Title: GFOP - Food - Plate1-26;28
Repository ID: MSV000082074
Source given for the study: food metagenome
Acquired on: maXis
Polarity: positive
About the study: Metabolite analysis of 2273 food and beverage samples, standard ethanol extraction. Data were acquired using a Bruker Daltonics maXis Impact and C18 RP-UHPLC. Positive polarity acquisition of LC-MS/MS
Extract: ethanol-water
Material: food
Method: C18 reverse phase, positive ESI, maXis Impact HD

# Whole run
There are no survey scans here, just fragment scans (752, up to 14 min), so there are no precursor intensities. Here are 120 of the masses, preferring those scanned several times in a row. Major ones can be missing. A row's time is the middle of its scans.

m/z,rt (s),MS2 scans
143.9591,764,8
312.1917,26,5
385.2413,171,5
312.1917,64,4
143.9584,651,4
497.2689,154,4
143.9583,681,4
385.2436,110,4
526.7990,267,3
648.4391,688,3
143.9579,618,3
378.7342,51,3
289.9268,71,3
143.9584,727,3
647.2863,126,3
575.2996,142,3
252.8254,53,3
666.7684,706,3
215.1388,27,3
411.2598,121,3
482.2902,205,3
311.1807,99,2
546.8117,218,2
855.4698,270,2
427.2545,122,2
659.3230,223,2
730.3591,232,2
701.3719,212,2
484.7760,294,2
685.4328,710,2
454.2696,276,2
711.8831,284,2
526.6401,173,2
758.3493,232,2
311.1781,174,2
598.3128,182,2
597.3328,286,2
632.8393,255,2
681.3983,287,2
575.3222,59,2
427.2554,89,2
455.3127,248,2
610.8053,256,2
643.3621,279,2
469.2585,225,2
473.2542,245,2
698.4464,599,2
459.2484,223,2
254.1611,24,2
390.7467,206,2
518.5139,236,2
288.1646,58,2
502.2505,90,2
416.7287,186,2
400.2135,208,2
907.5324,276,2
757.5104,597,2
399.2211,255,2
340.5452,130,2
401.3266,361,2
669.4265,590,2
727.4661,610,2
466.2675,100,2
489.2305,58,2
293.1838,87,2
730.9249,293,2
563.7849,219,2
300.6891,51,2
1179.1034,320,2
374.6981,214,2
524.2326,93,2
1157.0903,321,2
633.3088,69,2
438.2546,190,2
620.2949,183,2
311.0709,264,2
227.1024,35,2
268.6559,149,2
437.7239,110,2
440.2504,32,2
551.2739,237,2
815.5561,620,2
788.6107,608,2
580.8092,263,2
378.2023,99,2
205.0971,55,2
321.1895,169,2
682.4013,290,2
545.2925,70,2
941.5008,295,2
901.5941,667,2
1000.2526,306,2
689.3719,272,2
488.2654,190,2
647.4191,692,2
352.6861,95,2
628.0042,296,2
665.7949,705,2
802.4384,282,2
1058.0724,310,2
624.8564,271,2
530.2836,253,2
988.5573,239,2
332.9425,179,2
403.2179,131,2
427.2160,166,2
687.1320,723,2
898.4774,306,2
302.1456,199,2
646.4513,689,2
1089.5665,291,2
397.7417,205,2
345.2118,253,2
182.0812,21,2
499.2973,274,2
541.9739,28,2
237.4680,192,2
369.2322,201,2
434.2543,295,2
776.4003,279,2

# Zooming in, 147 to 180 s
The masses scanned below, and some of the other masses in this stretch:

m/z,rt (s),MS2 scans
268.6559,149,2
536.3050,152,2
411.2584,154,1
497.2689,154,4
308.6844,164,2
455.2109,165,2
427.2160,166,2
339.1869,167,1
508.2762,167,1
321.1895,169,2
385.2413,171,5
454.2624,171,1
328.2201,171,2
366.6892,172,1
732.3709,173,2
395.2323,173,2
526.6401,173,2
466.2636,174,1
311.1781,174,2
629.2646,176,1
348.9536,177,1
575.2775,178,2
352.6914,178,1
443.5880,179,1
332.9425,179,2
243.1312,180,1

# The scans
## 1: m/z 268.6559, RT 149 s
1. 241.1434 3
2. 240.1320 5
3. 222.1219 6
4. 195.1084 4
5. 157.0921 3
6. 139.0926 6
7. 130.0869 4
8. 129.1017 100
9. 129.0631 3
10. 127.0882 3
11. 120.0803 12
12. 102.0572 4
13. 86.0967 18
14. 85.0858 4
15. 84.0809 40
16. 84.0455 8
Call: Formula: undetermined. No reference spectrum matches.

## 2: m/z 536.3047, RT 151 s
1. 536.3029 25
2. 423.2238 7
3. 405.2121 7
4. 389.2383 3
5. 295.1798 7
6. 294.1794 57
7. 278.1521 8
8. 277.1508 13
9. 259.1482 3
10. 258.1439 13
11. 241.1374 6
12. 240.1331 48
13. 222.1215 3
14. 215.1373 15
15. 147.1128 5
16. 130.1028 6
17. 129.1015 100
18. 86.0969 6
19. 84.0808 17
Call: Ion C26H42N5O7+, likely [M+H]+ of C26H41N5O7; structure open. (p = 0.97).
Peak formulas, by exact mass:
84.0808 C5H10N+
86.0969 C5H12N+
129.1015 C6H13N2O+
147.1128 C6H15N2O2+
240.1331 C11H18N3O3+
258.1439 C11H20N3O4+
277.1508 C10H21N4O5+
294.1794 C15H24N3O3+
405.2121 C20H29N4O5+ (loss of C6H13NO2)
423.2238 C20H31N4O6+ (loss of C6H11NO)
536.3029 C26H42N5O7+ (precursor)

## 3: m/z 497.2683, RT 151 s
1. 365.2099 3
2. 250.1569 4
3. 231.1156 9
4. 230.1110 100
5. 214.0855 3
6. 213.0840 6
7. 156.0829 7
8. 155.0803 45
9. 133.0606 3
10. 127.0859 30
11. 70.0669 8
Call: [M+H]+ of C22H36N6O7; a weak lead is CCC(C)C(NC(=O)C1CCCN1C(=O)CN)C(=O)N1CCCC1C(=O)NC(CC(N)=O)C(=O)O or something close to it. (p = 0.52).
Peak formulas, by exact mass:
127.0859 C6H11N2O+
155.0803 C5H9N5O+•

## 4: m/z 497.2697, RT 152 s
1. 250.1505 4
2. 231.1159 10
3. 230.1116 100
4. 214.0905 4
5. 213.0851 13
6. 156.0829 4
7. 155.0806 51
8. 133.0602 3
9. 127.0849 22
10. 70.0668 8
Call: [M+H]+ of C22H36N6O7; a weak lead is CCC(C)C(NC(=O)C1CCCN1C(=O)CN)C(=O)N1CCCC1C(=O)NC(CC(N)=O)C(=O)O or something close to it. (p = 0.52).
Peak formulas, by exact mass:
155.0806 C7H11N2O2+
230.1116 C7H14N6O3+•

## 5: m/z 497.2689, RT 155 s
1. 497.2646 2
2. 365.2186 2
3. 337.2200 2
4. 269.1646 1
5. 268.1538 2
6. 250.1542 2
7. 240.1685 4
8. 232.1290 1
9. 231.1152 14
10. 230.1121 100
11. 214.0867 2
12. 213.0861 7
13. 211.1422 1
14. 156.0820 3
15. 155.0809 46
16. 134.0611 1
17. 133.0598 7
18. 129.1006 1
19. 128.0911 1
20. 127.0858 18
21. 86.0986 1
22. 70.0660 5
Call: [M+H]+ of C22H36N6O7; a weak lead is CCC(C)C(NC(=O)C1CCCN1C(=O)CN)C(=O)N1CCCC1C(=O)NC(CC(N)=O)C(=O)O or something close to it. (p = 0.52).
Peak formulas, by exact mass:
70.0660 C4H8N+
127.0858 C6H11N2O+
155.0809 C7H11N2O2+
213.0861 C9H13N2O4+

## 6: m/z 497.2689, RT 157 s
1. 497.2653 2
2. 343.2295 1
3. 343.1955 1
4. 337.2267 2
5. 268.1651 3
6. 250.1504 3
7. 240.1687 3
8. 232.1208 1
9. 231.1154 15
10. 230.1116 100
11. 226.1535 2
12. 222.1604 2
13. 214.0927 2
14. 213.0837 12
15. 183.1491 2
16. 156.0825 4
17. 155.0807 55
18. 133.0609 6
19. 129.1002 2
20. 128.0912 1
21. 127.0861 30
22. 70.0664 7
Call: [M+H]+ of C22H36N6O7; a weak lead is CCC(C)C(NC(=O)C1CCCN1C(=O)CN)C(=O)N1CCCC1C(=O)NC(CC(N)=O)C(=O)O or something close to it. (p = 0.52).
Peak formulas, by exact mass:
127.0861 C6H11N2O+
133.0609 C4H9N2O3+
155.0807 C7H11N2O2+
213.0837 C4H13N4O6+
230.1116 C7H14N6O3+•

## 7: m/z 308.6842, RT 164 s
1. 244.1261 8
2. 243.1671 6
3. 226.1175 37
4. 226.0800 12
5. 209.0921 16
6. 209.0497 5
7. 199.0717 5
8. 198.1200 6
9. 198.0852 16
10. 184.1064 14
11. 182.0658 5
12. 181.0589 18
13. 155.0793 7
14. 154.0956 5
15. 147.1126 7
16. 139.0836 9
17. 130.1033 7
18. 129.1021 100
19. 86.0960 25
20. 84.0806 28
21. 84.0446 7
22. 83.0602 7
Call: By mass alone: 86.0960 C5H12N+, 84.0806 C5H10N+, 84.0446 C4H6NO+, 83.0602 C4H7N2+. Often a marker: 86.0960 (leucine or isoleucine immonium), 84.0806 (lysine or pipecolate immonium); isomers are possible. Formula: undetermined. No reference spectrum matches.

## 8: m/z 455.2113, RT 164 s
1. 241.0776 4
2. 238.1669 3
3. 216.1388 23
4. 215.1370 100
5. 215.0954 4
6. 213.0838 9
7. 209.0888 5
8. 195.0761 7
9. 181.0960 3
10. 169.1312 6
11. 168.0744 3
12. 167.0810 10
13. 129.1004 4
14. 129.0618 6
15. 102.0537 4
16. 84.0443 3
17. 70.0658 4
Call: Ion formula C20H31N4O8+; adduct and structure open.

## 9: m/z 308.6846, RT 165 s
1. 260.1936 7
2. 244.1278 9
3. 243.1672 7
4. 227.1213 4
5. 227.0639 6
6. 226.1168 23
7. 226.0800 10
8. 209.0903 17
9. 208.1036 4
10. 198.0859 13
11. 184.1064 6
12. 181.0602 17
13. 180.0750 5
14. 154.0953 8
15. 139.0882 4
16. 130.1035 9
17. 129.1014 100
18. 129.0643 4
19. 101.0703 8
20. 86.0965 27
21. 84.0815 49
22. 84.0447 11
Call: By mass alone: 101.0703 C4H9N2O+, 86.0965 C5H12N+, 84.0815 C5H10N+, 84.0447 C4H6NO+. Often a marker: 86.0965 (leucine or isoleucine immonium), 84.0815 (lysine or pipecolate immonium); isomers are possible. Formula: undetermined. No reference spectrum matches.

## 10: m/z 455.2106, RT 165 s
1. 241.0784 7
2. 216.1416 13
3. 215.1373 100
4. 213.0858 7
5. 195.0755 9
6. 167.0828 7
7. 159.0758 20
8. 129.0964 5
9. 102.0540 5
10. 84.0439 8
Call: By mass alone: 159.0758 C6H11N2O3+, 102.0540 C4H8NO2+, 84.0439 C4H6NO+. Formula: undetermined. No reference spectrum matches.

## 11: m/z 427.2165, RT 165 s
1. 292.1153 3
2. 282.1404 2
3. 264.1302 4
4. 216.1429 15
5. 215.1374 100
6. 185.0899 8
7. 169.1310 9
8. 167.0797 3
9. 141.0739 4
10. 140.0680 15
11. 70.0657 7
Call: Ion formula C19H31N4O7+; adduct and structure open. This scan alone may not settle the call.

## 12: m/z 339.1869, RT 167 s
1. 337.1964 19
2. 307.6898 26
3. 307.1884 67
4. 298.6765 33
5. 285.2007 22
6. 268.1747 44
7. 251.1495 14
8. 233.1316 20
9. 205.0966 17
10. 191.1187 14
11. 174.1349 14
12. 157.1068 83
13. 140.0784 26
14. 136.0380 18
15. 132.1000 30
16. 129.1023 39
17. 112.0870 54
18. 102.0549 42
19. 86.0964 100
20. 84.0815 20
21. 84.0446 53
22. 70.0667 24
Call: By mass alone: 102.0549 C4H8NO2+, 86.0964 C5H12N+, 84.0815 C5H10N+, 84.0446 C4H6NO+. Often a marker: 86.0964 (leucine or isoleucine immonium), 84.0815 (lysine or pipecolate immonium), 84.0446 (glutamate or glutamine fragment); isomers are possible. Formula: undetermined. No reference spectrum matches.

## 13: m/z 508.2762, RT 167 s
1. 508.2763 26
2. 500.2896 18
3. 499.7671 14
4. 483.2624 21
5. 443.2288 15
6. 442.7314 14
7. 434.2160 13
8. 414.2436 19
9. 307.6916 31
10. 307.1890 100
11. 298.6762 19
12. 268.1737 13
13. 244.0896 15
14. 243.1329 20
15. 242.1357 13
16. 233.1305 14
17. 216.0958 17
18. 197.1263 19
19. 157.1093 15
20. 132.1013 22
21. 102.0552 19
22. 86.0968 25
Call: By mass alone: 102.0552 C4H8NO2+, 86.0968 C5H12N+. Often a marker: 86.0968 (leucine or isoleucine immonium); isomers are possible. Formula: undetermined. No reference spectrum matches.

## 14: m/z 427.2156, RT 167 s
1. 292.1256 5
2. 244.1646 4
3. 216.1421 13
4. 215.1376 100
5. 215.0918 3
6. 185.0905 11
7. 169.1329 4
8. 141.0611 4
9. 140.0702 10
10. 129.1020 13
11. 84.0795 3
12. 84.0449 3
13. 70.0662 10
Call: Ion C19H31N4O7+, likely [M+H]+ of C19H30N4O7; structure open. This scan alone may not settle the call. (p = 0.71).
Peak formulas, by exact mass:
129.1020 C6H13N2O+
140.0702 C7H10NO2+
215.1376 C10H19N2O3+
244.1646 C11H22N3O3+ (loss of C8H9NO4)

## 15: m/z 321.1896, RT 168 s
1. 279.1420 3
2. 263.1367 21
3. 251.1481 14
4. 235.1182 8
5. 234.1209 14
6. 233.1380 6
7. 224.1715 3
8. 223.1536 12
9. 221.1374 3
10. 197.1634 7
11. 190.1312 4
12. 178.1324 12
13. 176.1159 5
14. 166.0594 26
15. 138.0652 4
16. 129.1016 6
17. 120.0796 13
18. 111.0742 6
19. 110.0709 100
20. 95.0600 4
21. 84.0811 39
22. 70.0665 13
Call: By mass alone: 110.0709 C5H8N3+, 84.0811 C5H10N+. Often a marker: 110.0709 (histidine immonium), 84.0811 (lysine or pipecolate immonium); isomers are possible. Formula: undetermined. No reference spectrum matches.

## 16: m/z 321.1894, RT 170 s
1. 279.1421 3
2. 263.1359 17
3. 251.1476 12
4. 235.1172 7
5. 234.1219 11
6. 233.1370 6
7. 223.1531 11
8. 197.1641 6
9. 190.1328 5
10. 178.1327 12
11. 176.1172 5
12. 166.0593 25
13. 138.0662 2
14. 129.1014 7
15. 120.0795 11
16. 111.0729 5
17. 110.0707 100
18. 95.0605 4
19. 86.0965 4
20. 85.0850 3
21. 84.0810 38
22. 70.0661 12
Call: By mass alone: 110.0707 C5H8N3+, 84.0810 C5H10N+, 70.0661 C4H8N+. Often a marker: 110.0707 (histidine immonium), 84.0810 (lysine or pipecolate immonium); isomers are possible. Formula: undetermined. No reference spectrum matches.

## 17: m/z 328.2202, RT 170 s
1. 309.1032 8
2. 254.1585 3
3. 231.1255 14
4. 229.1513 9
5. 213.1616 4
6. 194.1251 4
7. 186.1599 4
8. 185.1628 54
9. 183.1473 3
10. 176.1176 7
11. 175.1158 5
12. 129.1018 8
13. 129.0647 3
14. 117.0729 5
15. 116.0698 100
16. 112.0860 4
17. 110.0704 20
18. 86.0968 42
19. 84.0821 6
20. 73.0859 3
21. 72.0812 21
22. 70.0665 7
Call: Ion C16H30N3O4+, likely [M+H]+ of C16H29N3O4; structure open. (p = 0.95). Likely class: Carboxylic acids and derivatives.
Structure candidates for C16H29N3O4 [M+H]+, most likely first:
Ile-Val-Pro, CCC(C)C(N)C(=O)NC(C(=O)N1CCCC1C(=O)O)C(C)C, p=0.10
Val-Ile-Pro, CCC(C)C(NC(=O)C(N)C(C)C)C(=O)N1CCCC1C(=O)O, p=0.08
Leu-Val-Pro, CC(C)CC(N)C(=O)NC(C(=O)N1CCCC1C(=O)O)C(C)C, p=0.06
Val-Leu-Pro, CC(C)CC(NC(=O)C(N)C(C)C)C(=O)N1CCCC1C(=O)O, p=0.04
not listed, p=0.72
Peak formulas, by exact mass:
72.0812 C4H10N+
86.0968 C5H12N+
110.0704 C5H8N3+
116.0698 C5H10NO2+
129.1018 C6H13N2O+ (loss of C10H17NO3)
176.1176 C10H14N3+
186.1599 C9H20N3O+ (loss of C7H10O3)
231.1255 C14H17NO2+•

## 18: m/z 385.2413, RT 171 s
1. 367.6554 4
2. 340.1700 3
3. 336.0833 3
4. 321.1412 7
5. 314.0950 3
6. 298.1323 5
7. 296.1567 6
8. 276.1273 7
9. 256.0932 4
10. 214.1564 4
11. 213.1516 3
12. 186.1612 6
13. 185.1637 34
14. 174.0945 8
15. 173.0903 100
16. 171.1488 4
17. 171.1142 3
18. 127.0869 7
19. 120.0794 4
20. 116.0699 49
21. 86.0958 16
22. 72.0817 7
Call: By mass alone: 127.0869 C6H11N2O+, 116.0699 C5H10NO2+, 86.0958 C5H12N+, 72.0817 C4H10N+. Often a marker: 86.0958 (leucine or isoleucine immonium); isomers are possible. Formula: undetermined. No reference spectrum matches.

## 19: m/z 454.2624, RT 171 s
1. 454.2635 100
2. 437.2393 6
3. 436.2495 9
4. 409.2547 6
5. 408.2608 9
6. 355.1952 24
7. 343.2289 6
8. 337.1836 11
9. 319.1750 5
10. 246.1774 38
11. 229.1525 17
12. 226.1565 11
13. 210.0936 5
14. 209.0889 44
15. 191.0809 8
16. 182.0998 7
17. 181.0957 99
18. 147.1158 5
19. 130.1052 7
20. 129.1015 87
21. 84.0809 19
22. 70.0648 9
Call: By mass alone: 84.0809 C5H10N+, 70.0648 C4H8N+. Often a marker: 84.0809 (lysine or pipecolate immonium); isomers are possible. Formula: undetermined. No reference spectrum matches.

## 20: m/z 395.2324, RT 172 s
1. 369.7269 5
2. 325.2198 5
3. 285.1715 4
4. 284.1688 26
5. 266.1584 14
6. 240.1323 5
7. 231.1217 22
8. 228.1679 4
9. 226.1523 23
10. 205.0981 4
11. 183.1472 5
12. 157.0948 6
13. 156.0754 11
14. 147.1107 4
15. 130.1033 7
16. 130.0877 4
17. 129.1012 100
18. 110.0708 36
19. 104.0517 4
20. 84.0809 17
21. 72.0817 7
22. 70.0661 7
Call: By mass alone: 110.0708 C5H8N3+, 84.0809 C5H10N+, 72.0817 C4H10N+, 70.0661 C4H8N+. Often a marker: 110.0708 (histidine immonium), 84.0809 (lysine or pipecolate immonium); isomers are possible. Formula: undetermined. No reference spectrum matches.

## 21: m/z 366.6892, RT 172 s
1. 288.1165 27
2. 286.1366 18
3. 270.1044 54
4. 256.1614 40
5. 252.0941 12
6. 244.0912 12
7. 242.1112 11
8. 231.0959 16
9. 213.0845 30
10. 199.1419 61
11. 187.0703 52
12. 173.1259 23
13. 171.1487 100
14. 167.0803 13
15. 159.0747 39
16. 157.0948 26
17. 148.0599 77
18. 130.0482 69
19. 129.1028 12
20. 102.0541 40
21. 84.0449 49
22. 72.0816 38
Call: By mass alone: 129.1028 C6H13N2O+, 102.0541 C4H8NO2+, 84.0449 C4H6NO+, 72.0816 C4H10N+. Often a marker: 84.0449 (glutamate or glutamine fragment); isomers are possible. Formula: undetermined. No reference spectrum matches.

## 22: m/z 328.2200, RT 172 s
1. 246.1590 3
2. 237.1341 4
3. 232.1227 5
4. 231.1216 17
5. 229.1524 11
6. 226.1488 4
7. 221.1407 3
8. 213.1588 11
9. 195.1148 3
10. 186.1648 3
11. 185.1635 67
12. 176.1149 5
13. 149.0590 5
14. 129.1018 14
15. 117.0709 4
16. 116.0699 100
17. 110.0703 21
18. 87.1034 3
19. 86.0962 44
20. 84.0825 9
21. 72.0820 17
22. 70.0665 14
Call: By mass alone: 116.0699 C5H10NO2+, 86.0962 C5H12N+. Often a marker: 86.0962 (leucine or isoleucine immonium); isomers are possible. Formula: undetermined. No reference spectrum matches.

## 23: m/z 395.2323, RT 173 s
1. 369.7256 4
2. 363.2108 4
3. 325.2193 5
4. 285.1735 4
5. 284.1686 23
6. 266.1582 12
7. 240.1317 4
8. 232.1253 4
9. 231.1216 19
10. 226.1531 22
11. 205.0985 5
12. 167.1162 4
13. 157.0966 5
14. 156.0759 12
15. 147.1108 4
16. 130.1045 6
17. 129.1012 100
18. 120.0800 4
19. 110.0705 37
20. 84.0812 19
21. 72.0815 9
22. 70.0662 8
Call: By mass alone: 84.0812 C5H10N+, 72.0815 C4H10N+, 70.0662 C4H8N+. Often a marker: 84.0812 (lysine or pipecolate immonium); isomers are possible. Formula: undetermined. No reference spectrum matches.

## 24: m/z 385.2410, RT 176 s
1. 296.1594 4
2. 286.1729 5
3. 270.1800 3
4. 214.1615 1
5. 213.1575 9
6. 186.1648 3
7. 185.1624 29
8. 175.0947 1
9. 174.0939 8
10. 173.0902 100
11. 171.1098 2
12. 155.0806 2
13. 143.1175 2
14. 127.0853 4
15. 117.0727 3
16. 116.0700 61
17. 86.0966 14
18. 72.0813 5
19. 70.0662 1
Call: By mass alone: 116.0700 C5H10NO2+, 86.0966 C5H12N+. Formula: undetermined. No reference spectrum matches.

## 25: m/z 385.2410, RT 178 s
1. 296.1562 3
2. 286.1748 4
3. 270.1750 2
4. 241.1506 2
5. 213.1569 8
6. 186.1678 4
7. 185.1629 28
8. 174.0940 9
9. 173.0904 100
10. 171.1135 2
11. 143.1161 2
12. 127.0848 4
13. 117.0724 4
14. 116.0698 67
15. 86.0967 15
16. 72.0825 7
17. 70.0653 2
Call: By mass alone: 116.0698 C5H10NO2+, 86.0967 C5H12N+. Often a marker: 86.0967 (leucine or isoleucine immonium); isomers are possible. Formula: undetermined. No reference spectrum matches.

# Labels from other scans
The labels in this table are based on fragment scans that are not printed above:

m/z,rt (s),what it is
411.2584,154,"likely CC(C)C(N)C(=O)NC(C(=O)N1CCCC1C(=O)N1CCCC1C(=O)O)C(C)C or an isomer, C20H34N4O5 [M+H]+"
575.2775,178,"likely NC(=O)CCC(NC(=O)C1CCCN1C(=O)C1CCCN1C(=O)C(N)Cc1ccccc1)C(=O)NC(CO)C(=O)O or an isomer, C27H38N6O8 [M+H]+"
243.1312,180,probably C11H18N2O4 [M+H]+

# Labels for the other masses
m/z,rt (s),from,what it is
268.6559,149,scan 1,unknown
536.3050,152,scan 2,probably C26H41N5O7 [M+H]+
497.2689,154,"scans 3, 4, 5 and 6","tentatively CCC(C)C(NC(=O)C1CCCN1C(=O)CN)C(=O)N1CCCC1C(=O)NC(CC(N)=O)C(=O)O or an isomer, C22H36N6O7 [M+H]+"
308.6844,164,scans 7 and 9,unknown
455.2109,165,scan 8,probably C20H31N4O8+
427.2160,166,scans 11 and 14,probably C19H30N4O7 [M+H]+
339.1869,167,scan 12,unknown
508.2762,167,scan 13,unknown
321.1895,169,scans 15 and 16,unknown
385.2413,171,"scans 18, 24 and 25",unknown
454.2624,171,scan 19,unknown
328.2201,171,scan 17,probably C16H29N3O4 [M+H]+
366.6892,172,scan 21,unknown
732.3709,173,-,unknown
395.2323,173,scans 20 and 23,unknown
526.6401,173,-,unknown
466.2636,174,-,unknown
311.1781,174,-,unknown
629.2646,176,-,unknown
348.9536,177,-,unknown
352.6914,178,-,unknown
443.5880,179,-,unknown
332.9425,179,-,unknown